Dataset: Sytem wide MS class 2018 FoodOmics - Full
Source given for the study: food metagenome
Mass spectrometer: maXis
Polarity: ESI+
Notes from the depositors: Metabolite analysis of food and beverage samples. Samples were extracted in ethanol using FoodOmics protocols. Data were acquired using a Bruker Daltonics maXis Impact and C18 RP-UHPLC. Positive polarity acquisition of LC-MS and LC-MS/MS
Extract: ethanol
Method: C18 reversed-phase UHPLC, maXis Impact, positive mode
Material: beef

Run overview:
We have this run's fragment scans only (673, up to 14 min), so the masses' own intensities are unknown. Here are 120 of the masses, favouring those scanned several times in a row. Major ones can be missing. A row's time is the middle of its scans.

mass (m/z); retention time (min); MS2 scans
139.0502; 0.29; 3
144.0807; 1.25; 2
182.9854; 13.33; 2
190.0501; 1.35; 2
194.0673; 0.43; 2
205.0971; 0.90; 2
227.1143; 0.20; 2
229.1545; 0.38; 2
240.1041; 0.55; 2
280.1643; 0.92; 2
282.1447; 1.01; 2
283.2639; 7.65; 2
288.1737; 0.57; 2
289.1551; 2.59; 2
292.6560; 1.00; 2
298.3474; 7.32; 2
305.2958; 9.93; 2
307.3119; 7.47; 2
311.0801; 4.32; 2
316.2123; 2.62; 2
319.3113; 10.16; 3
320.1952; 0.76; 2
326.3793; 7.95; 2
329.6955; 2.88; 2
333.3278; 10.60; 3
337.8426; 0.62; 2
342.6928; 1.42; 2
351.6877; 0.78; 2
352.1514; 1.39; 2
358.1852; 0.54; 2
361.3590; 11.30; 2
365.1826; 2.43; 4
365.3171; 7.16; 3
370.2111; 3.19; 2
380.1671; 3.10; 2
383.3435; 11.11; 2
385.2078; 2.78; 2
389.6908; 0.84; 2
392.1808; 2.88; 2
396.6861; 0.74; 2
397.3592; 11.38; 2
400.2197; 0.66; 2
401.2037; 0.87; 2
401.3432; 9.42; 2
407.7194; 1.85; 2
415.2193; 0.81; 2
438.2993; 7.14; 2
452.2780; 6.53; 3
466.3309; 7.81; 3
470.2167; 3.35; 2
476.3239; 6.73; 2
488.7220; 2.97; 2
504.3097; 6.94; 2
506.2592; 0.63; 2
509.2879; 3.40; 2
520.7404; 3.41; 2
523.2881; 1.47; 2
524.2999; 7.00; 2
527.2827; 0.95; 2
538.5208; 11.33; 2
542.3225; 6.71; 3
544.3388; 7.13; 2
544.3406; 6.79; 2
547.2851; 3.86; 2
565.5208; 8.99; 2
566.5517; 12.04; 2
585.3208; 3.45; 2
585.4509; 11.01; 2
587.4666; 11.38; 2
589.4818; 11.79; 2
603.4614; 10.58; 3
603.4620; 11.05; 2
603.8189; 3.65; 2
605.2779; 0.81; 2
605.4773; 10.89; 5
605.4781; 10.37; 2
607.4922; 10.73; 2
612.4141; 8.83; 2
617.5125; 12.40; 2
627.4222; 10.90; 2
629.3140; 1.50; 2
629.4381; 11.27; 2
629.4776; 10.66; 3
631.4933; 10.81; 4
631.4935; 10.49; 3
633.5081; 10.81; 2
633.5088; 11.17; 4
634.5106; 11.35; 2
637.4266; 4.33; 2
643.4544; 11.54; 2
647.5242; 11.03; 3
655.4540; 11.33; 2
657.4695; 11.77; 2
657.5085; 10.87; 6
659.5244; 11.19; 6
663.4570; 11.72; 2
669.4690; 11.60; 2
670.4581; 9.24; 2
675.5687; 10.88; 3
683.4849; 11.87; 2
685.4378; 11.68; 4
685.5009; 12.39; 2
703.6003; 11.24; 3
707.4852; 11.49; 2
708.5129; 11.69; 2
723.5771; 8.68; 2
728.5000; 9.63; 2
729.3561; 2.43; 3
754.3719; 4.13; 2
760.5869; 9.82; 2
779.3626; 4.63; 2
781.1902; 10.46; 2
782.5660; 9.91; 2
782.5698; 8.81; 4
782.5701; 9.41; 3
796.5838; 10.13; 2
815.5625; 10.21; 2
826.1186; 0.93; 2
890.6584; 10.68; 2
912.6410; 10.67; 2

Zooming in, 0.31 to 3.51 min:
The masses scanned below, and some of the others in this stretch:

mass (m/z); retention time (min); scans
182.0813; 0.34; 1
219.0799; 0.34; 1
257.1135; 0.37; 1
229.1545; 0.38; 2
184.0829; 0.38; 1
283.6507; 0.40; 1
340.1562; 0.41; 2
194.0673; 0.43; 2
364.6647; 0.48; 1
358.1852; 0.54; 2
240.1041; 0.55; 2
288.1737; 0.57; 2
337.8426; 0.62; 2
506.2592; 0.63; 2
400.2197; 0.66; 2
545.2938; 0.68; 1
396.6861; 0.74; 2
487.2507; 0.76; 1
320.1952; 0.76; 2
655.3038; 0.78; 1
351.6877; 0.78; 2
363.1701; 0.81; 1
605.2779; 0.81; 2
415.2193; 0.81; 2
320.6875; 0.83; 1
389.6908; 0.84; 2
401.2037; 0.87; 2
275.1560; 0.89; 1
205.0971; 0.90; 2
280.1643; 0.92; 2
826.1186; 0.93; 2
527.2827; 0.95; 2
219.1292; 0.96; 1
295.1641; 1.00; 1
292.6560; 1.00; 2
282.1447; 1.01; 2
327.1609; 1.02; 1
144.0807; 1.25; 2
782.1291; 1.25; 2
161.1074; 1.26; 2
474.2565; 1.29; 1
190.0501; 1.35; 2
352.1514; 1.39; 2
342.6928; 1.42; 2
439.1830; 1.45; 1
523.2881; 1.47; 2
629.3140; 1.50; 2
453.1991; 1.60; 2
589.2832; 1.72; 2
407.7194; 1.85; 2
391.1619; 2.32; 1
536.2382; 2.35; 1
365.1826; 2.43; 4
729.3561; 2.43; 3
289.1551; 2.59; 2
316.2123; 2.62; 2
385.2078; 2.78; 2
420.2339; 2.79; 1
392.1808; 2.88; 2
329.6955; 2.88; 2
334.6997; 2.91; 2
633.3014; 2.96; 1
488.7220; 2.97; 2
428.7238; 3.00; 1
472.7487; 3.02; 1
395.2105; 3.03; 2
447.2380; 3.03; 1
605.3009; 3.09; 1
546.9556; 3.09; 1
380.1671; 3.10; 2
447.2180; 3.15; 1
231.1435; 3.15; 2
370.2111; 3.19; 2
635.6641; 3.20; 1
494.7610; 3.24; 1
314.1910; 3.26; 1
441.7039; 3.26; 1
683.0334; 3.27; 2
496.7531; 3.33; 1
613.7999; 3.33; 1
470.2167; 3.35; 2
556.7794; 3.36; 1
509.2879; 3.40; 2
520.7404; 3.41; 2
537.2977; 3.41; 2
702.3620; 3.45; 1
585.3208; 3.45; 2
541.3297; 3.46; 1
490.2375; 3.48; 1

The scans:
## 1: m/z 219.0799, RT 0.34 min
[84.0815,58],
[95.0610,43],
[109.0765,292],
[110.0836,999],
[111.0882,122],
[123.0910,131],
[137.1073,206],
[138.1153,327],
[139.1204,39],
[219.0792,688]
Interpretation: Best ion formula, uncertain: C8H15N2O3S+. Confidence 0.73.
Peak assignments: m/z 219.0792 precursor; m/z 137.1073 C8H13N2+; m/z 123.0910 C7H11N2+; m/z 109.0765 C6H9N2+; m/z 95.0610 C5H7N2+; m/z 84.0815 C5H10N+

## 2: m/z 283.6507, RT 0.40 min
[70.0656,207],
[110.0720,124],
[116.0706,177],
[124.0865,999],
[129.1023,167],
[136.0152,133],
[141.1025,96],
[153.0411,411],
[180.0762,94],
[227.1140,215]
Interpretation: Fragments with one fitting formula: 70.0656 C4H8N+. Often a marker: 70.0656 (proline immonium); isomers are possible. Formula: undetermined. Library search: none.

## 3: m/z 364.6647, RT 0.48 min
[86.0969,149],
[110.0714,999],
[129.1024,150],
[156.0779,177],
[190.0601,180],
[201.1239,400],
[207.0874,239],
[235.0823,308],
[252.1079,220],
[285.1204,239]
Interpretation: Fragments with one fitting formula: 110.0714 C5H8N3+, 86.0969 C5H12N+. Often a marker: 110.0714 (histidine immonium); isomers are possible. Formula: undetermined. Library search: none.

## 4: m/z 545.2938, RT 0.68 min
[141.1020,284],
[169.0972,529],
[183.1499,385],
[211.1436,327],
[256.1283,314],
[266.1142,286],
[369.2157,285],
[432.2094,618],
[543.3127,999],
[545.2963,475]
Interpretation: C23H41N6O9+; most likely C23H40N6O9 as [M+H]+. No structure assigned. Confidence 0.95.
Peak assignments: m/z 545.2963 precursor; m/z 432.2094 C17H30N5O8+; m/z 266.1142 C12H16N3O4+; m/z 211.1436 C11H19N2O2+; m/z 183.1499 C10H19N2O+; m/z 169.0972 C8H13N2O2+; m/z 141.1020 C7H13N2O+

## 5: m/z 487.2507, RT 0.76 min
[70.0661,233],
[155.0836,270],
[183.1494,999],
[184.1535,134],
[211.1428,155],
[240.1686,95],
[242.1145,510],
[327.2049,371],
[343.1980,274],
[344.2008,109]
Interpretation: Fragments with one fitting formula: 70.0661 C4H8N+. Often a marker: 70.0661 (proline immonium); isomers are possible. Formula: undetermined. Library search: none.

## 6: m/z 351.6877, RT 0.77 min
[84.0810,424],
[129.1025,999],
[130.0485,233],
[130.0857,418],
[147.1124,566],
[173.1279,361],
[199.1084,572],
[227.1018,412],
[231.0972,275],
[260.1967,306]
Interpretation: Fragments with one fitting formula: 147.1124 C6H15N2O2+, 129.1025 C6H13N2O+, 84.0810 C5H10N+. Often a marker: 84.0810 (lysine or pipecolate immonium); isomers are possible. Formula: undetermined. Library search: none.

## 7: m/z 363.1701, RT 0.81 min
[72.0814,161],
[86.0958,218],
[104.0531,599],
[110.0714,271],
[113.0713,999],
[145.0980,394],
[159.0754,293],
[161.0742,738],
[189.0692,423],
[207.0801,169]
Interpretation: Best ion formula, uncertain: C14H27N4O5S+. Confidence 0.59.
Peak assignments: m/z 207.0801 C7H15N2O3S+; m/z 189.0692 C7H13N2O2S+; m/z 161.0742 C6H13N2OS+; m/z 145.0980 C6H13N2O2+; m/z 113.0713 C5H9N2O+; m/z 110.0714 C5H8N3+; m/z 104.0531 C4H10NS+; m/z 86.0958 C5H12N+; m/z 72.0814 C4H10N+

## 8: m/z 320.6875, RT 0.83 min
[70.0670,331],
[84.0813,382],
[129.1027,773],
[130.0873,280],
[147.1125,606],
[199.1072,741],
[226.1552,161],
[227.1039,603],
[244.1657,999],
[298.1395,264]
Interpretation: Fragments with one fitting formula: 84.0813 C5H10N+. Often a marker: 84.0813 (lysine or pipecolate immonium); isomers are possible. Formula: undetermined. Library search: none.

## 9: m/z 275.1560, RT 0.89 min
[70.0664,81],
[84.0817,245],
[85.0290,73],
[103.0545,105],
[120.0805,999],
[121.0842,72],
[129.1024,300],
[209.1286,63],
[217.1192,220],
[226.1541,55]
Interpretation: Fragments with one fitting formula: 120.0805 C8H10N+, 103.0545 C8H7+, 84.0817 C5H10N+. Often a marker: 120.0805 (phenylalanine immonium), 84.0817 (lysine or pipecolate immonium); isomers are possible. Formula: undetermined. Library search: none.

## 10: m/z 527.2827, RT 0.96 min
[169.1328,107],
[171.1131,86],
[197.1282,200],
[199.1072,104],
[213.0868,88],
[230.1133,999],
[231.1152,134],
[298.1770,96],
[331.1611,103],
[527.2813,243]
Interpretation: C23H39N6O8+; most likely C23H38N6O8 as [M+H]+. No structure assigned. Confidence 0.97.
Candidates for C23H38N6O8 [M+H]+, with the chance of each: CC(C)C(N)C(=O)N1CCCC1C(=O)NC(C(=O)N1CCCC1C(=O)NC(CC(N)=O)C(=O)O)C(C)O (in silico): 20%; none of these: 80%
Peak assignments: m/z 527.2813 precursor; m/z 331.1611 C13H23N4O6+; m/z 298.1770 C14H24N3O4+; m/z 230.1133 C9H16N3O4+; m/z 213.0868 C9H13N2O4+; m/z 199.1072 C9H15N2O3+; m/z 197.1282 C10H17N2O2+; m/z 171.1131 C8H15N2O2+

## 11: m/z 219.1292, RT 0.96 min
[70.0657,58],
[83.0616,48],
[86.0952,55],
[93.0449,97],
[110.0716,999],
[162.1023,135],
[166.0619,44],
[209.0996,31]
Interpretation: Fragments with one fitting formula: 70.0657 C4H8N+. Formula: undetermined. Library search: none.

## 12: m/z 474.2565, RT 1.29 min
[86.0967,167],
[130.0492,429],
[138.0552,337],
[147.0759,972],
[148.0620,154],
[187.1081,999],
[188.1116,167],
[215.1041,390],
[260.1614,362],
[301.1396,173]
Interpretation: C20H36N5O8+; most likely C20H35N5O8 as [M+H]+. No structure assigned. Confidence 0.94.
Candidates for C20H35N5O8 [M+H]+, with the chance of each: CCC(C)C(NC(=O)C(NC(=O)C(N)CC(=O)O)C(C)C)C(=O)NC(CCC(N)=O)C(=O)O (in silico): 6%; CC(C)CC(NC(=O)C(NC(=O)C(N)CC(=O)O)C(C)C)C(=O)NC(CCC(N)=O)C(=O)O (in silico): 5%; none of these: 89%
Peak assignments: m/z 301.1396 C13H21N2O6+; m/z 260.1614 C11H22N3O4+; m/z 215.1041 C9H15N2O4+; m/z 187.1081 C8H15N2O3+; m/z 148.0620 C6H6N5+; m/z 147.0759 C5H11N2O3+; m/z 138.0552 C7H8NO2+; m/z 130.0492 C5H8NO3+; m/z 86.0967 C5H12N+

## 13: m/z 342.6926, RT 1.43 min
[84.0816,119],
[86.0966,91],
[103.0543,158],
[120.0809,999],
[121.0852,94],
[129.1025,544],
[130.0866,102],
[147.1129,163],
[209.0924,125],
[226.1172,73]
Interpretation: Fragments with one fitting formula: 130.0866 C6H12NO2+, 129.1025 C6H13N2O+, 120.0809 C8H10N+, 103.0543 C8H7+, 86.0966 C5H12N+, 84.0816 C5H10N+. Often a marker: 120.0809 (phenylalanine immonium); isomers are possible. Formula: undetermined. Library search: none.

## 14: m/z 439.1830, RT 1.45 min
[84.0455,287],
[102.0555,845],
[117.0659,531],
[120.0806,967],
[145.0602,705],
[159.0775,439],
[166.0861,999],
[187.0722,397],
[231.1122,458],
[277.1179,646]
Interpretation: C19H27N4O8+; most likely C19H26N4O8 as [M+H]+. No structure assigned. Confidence 0.99. Class: Polypeptides.
Candidates for C19H26N4O8 [M+H]+, with the chance of each: NC(CO)C(=O)NCC(=O)NC(CCC(=O)O)C(=O)NC(Cc1ccccc1)C(=O)O (in silico): 23%; none of these: 77%
Peak assignments: m/z 277.1179 C14H17N2O4+; m/z 231.1122 C13H15N2O2+; m/z 187.0722 C7H11N2O4+; m/z 166.0861 C9H12NO2+; m/z 159.0775 C6H11N2O3+; m/z 145.0602 C5H9N2O3+; m/z 120.0806 C8H10N+; m/z 117.0659 C4H9N2O2+; m/z 102.0555 C4H8NO2+; m/z 84.0455 C4H6NO+

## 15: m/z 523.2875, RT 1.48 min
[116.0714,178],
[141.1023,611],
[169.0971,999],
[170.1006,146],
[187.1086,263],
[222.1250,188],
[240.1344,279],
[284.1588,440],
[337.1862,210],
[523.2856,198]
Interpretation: Likely CC(N)C(=O)N1CCCC1C(=O)NC(C)C(=O)N1CCCC1C(=O)NC(C)C(=O)N1CCCC1C(=O)O or a close isomer (C24H38N6O7, [M+H]+). Confidence 0.77. Class: Polypeptides.
Peak assignments: m/z 523.2856 precursor; m/z 337.1862 C16H25N4O4+; m/z 240.1344 C11H18N3O3+; m/z 222.1250 C11H16N3O2+; m/z 187.1086 C8H15N2O3+; m/z 169.0971 C8H13N2O2+; m/z 141.1023 C7H13N2O+; m/z 116.0714 C5H10NO2+

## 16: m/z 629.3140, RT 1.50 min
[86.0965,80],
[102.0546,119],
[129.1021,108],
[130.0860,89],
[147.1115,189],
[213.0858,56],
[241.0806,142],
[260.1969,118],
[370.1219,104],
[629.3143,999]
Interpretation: C27H45N6O11+; most likely C27H44N6O11 as [M+H]+. No structure assigned. Confidence 0.95. Class: Polypeptides.
Candidates, with the chance of each: CCC(C)C(NC(=O)C(CCC(=O)O)NC(=O)C(CCC(=O)O)NC(=O)C1CCC(=O)N1)C(=O)NC(CCCCN)C(=O)O as [M+H]+ (in silico): 8%; CC(C)CC(NC(=O)C(CCC(=O)O)NC(=O)C(CCC(=O)O)NC(=O)C1CCC(=O)N1)C(=O)NC(CCCCN)C(=O)O as [M+H]+ (in silico): 7%; CC(C)CC(NC(=O)C(CCC(=O)O)NC(=O)C(CCC(=O)O)NC(=O)C(N)CCC(=O)O)C(=O)NC(CCCCN)C(=O)O as [M+H-H2O]+: 3%; none of these: 82%
Peak assignments: m/z 629.3143 precursor; m/z 370.1219 C10H20N5O10+; m/z 260.1969 C12H26N3O3+; m/z 130.0860 C6H12NO2+; m/z 129.1021 C6H13N2O+; m/z 102.0546 C4H8NO2+; m/z 86.0965 C5H12N+

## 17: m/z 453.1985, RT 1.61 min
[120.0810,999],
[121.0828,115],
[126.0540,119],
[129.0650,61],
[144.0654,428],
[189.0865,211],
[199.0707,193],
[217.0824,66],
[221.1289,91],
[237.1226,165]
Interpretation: C20H29N4O8+; most likely C20H28N4O8 as [M+H]+. No structure assigned. Confidence 0.99.
Peak assignments: m/z 237.1226 C12H17N2O3+; m/z 221.1289 C12H17N2O2+; m/z 217.0824 C8H13N2O5+; m/z 199.0707 C8H11N2O4+; m/z 189.0865 C7H13N2O4+; m/z 144.0654 C6H10NO3+; m/z 126.0540 C4H6N4O+•; m/z 120.0810 C8H10N+

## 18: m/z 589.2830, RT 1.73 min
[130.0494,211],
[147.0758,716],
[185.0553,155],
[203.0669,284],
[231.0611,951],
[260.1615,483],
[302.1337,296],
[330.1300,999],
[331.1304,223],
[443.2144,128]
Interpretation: C24H41N6O11+; most likely C24H40N6O11 as [M+H]+. No structure assigned. Confidence 0.99. Class: Carboxylic acids and derivatives.
Peak assignments: m/z 443.2144 C19H31N4O8+; m/z 330.1300 C13H20N3O7+; m/z 260.1615 C11H22N3O4+; m/z 231.0611 C8H11N2O6+; m/z 185.0553 C7H9N2O4+; m/z 147.0758 C5H11N2O3+; m/z 130.0494 C5H8NO3+

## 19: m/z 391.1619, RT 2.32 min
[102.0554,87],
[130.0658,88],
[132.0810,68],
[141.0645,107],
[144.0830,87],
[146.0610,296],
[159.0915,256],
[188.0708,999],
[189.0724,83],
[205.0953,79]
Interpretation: C18H23N4O6+; most likely C18H22N4O6 as [M+H]+. No structure assigned. Confidence 0.99.
Peak assignments: m/z 188.0708 C11H10NO2+; m/z 159.0915 C10H11N2+; m/z 146.0610 C9H8NO+; m/z 132.0810 C9H10N+; m/z 130.0658 C9H8N+; m/z 102.0554 C4H8NO2+

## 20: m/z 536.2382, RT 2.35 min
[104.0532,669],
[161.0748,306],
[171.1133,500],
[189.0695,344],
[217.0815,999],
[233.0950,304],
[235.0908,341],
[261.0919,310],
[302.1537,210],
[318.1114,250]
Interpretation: C21H38N5O9S+; most likely C21H37N5O9S as [M+H]+. No structure assigned. Confidence 0.99. Class: Polypeptides.
Peak assignments: m/z 318.1114 C12H20N3O5S+; m/z 302.1537 C13H24N3O3S+; m/z 235.0908 C12H15N2OS+; m/z 217.0815 C8H13N2O5+; m/z 171.1133 C8H15N2O2+; m/z 161.0748 C6H13N2OS+; m/z 104.0532 C4H10NS+

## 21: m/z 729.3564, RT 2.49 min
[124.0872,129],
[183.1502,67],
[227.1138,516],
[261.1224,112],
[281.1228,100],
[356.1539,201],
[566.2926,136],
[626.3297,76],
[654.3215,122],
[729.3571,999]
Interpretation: C34H49N8O10+; most likely C34H48N8O10 as [M+H]+. No structure assigned. Confidence 0.97. Class: Polypeptides.
Peak assignments: m/z 729.3571 precursor; m/z 626.3297 C31H44N7O7+; m/z 566.2926 C25H40N7O8+; m/z 281.1228 C11H21O8+; m/z 183.1502 C10H19N2O+; m/z 124.0872 C6H10N3+

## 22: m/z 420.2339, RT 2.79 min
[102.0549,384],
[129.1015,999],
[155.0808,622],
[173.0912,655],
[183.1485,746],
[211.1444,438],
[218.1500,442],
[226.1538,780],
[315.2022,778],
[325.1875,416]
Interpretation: Fragments with one fitting formula: 102.0549 C4H8NO2+. Formula: undetermined. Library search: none.

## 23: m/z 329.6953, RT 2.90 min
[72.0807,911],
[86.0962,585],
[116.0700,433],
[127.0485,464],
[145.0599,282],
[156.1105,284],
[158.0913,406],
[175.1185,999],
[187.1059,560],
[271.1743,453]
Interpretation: Fragments with one fitting formula: 116.0700 C5H10NO2+, 86.0962 C5H12N+, 72.0807 C4H10N+. Often a marker: 86.0962 (leucine or isoleucine immonium); isomers are possible. Formula: undetermined. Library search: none.

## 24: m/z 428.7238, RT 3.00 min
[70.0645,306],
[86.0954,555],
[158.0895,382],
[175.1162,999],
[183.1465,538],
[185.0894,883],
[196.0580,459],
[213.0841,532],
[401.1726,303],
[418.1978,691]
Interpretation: Fragments with one fitting formula: 70.0645 C4H8N+. Often a marker: 70.0645 (proline immonium); isomers are possible. Formula: undetermined. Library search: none.

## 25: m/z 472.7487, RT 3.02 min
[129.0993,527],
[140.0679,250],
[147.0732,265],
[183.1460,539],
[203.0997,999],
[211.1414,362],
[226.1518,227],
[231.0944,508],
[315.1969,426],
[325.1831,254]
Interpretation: Formula: undetermined. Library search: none.

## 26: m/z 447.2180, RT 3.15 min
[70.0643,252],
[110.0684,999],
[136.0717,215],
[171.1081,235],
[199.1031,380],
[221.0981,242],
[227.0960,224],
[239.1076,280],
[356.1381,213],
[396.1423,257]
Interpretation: Formula: undetermined. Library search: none.

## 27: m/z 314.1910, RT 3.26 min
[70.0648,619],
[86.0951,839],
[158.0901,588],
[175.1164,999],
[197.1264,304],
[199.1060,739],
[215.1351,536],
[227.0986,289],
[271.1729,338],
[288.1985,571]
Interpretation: Fragments with one fitting formula: 70.0648 C4H8N+. Often a marker: 70.0648 (proline immonium); isomers are possible. Formula: undetermined. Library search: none.

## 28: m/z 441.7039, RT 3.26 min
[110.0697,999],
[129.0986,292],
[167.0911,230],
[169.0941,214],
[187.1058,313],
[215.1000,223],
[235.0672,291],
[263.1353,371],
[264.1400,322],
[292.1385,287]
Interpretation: Formula: undetermined. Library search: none.

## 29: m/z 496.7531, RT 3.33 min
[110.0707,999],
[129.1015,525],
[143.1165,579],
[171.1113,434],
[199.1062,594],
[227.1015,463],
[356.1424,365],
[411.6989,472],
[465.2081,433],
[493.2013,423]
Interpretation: Fragments with one fitting formula: 110.0707 C5H8N3+. Often a marker: 110.0707 (histidine immonium); isomers are possible. Formula: undetermined. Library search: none.

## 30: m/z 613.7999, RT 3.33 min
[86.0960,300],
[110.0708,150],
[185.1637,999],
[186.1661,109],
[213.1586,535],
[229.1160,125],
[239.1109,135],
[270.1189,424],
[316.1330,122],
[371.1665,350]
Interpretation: Fragments with one fitting formula: 110.0708 C5H8N3+, 86.0960 C5H12N+. Often a marker: 86.0960 (leucine or isoleucine immonium); isomers are possible. Formula: undetermined. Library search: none.

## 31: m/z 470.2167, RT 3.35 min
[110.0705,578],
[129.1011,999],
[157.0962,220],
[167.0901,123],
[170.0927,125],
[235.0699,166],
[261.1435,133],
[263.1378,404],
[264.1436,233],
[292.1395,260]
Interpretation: Fragments with one fitting formula: 110.0705 C5H8N3+. Often a marker: 110.0705 (histidine immonium); isomers are possible. Formula: undetermined. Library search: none.

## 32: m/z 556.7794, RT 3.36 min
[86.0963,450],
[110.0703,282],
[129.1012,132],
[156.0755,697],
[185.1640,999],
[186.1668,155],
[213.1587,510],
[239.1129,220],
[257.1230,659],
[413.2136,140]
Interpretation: Fragments with one fitting formula: 86.0963 C5H12N+. Often a marker: 86.0963 (leucine or isoleucine immonium); isomers are possible. Formula: undetermined. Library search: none.

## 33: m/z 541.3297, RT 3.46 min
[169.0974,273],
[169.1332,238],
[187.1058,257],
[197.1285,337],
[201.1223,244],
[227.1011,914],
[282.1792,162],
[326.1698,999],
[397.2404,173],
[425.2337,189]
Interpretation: Formula: undetermined. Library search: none.

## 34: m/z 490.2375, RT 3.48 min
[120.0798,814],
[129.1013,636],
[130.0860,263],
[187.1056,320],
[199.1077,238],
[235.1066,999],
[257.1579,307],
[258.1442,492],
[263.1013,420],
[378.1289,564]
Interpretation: Formula: undetermined. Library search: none.

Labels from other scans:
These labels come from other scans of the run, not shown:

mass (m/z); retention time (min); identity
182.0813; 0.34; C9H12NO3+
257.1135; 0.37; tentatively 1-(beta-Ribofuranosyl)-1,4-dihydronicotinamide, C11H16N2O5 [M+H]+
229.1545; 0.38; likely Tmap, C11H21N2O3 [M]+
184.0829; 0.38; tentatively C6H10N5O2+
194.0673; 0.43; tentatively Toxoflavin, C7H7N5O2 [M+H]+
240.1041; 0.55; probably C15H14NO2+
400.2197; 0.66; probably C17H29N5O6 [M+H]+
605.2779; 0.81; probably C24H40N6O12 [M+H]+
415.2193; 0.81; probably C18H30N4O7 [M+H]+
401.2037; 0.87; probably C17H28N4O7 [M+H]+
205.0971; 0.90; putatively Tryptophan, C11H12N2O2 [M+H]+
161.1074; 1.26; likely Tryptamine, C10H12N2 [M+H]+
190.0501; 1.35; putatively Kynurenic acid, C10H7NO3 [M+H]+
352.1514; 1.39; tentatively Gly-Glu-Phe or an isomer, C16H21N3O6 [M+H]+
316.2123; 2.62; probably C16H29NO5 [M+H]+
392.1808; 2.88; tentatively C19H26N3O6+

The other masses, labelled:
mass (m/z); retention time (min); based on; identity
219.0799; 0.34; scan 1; tentatively C8H15N2O3S+
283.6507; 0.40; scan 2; unlabelled
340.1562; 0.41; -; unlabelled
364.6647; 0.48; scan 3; unlabelled
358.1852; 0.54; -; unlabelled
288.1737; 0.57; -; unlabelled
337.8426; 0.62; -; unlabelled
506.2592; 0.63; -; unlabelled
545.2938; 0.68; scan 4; probably C23H40N6O9 [M+H]+
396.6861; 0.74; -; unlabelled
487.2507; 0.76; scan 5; unlabelled
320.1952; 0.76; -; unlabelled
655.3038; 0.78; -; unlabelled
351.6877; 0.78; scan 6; unlabelled
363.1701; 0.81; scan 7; tentatively C14H27N4O5S+
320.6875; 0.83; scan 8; unlabelled
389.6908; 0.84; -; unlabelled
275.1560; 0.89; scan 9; unlabelled
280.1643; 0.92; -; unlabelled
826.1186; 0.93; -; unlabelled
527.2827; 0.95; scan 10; probably C23H38N6O8 [M+H]+
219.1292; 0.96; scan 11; unlabelled
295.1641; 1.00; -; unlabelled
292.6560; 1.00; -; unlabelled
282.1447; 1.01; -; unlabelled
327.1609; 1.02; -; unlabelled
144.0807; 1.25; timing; probably [M+H-NH3]+ of the molecule that gives 161.1074 (likely Tryptamine)
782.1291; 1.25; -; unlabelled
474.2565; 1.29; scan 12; probably C20H35N5O8 [M+H]+
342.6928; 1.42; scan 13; unlabelled
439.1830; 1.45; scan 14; probably C19H26N4O8 [M+H]+
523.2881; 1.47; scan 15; likely CC(N)C(=O)N1CCCC1C(=O)NC(C)C(=O)N1CCCC1C(=O)NC(C)C(=O)N1CCCC1C(=O)O or an isomer, C24H38N6O7 [M+H]+
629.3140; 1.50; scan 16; probably C27H44N6O11 [M+H]+
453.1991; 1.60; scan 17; probably C20H28N4O8 [M+H]+
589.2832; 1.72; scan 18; probably C24H40N6O11 [M+H]+
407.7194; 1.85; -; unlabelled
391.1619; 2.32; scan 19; probably C18H22N4O6 [M+H]+
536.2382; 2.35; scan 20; probably C21H37N5O9S [M+H]+
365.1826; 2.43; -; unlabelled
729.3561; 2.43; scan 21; probably C34H48N8O10 [M+H]+
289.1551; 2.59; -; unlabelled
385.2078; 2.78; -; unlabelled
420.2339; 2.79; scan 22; unlabelled
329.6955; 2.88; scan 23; unlabelled
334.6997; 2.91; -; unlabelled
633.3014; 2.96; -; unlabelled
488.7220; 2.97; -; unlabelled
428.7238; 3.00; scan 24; unlabelled
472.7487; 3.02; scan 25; unlabelled
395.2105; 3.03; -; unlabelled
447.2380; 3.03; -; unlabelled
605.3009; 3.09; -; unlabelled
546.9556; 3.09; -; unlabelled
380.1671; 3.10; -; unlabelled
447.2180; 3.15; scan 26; unlabelled
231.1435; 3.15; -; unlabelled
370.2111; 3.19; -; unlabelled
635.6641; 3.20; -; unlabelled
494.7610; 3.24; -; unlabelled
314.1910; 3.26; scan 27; unlabelled
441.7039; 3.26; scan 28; unlabelled
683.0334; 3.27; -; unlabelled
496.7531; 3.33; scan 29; unlabelled
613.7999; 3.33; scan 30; unlabelled
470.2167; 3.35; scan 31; unlabelled
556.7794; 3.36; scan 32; unlabelled
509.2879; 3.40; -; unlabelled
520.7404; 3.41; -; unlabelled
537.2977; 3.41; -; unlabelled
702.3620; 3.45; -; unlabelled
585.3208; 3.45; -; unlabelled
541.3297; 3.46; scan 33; unlabelled
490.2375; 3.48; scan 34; unlabelled

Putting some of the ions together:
- At 1.26 min, 2 masses probably come from one molecule, likely Tryptamine (C10H12N2): 161.1074 [M+H]+ and 144.0807 [M+H-NH3]+.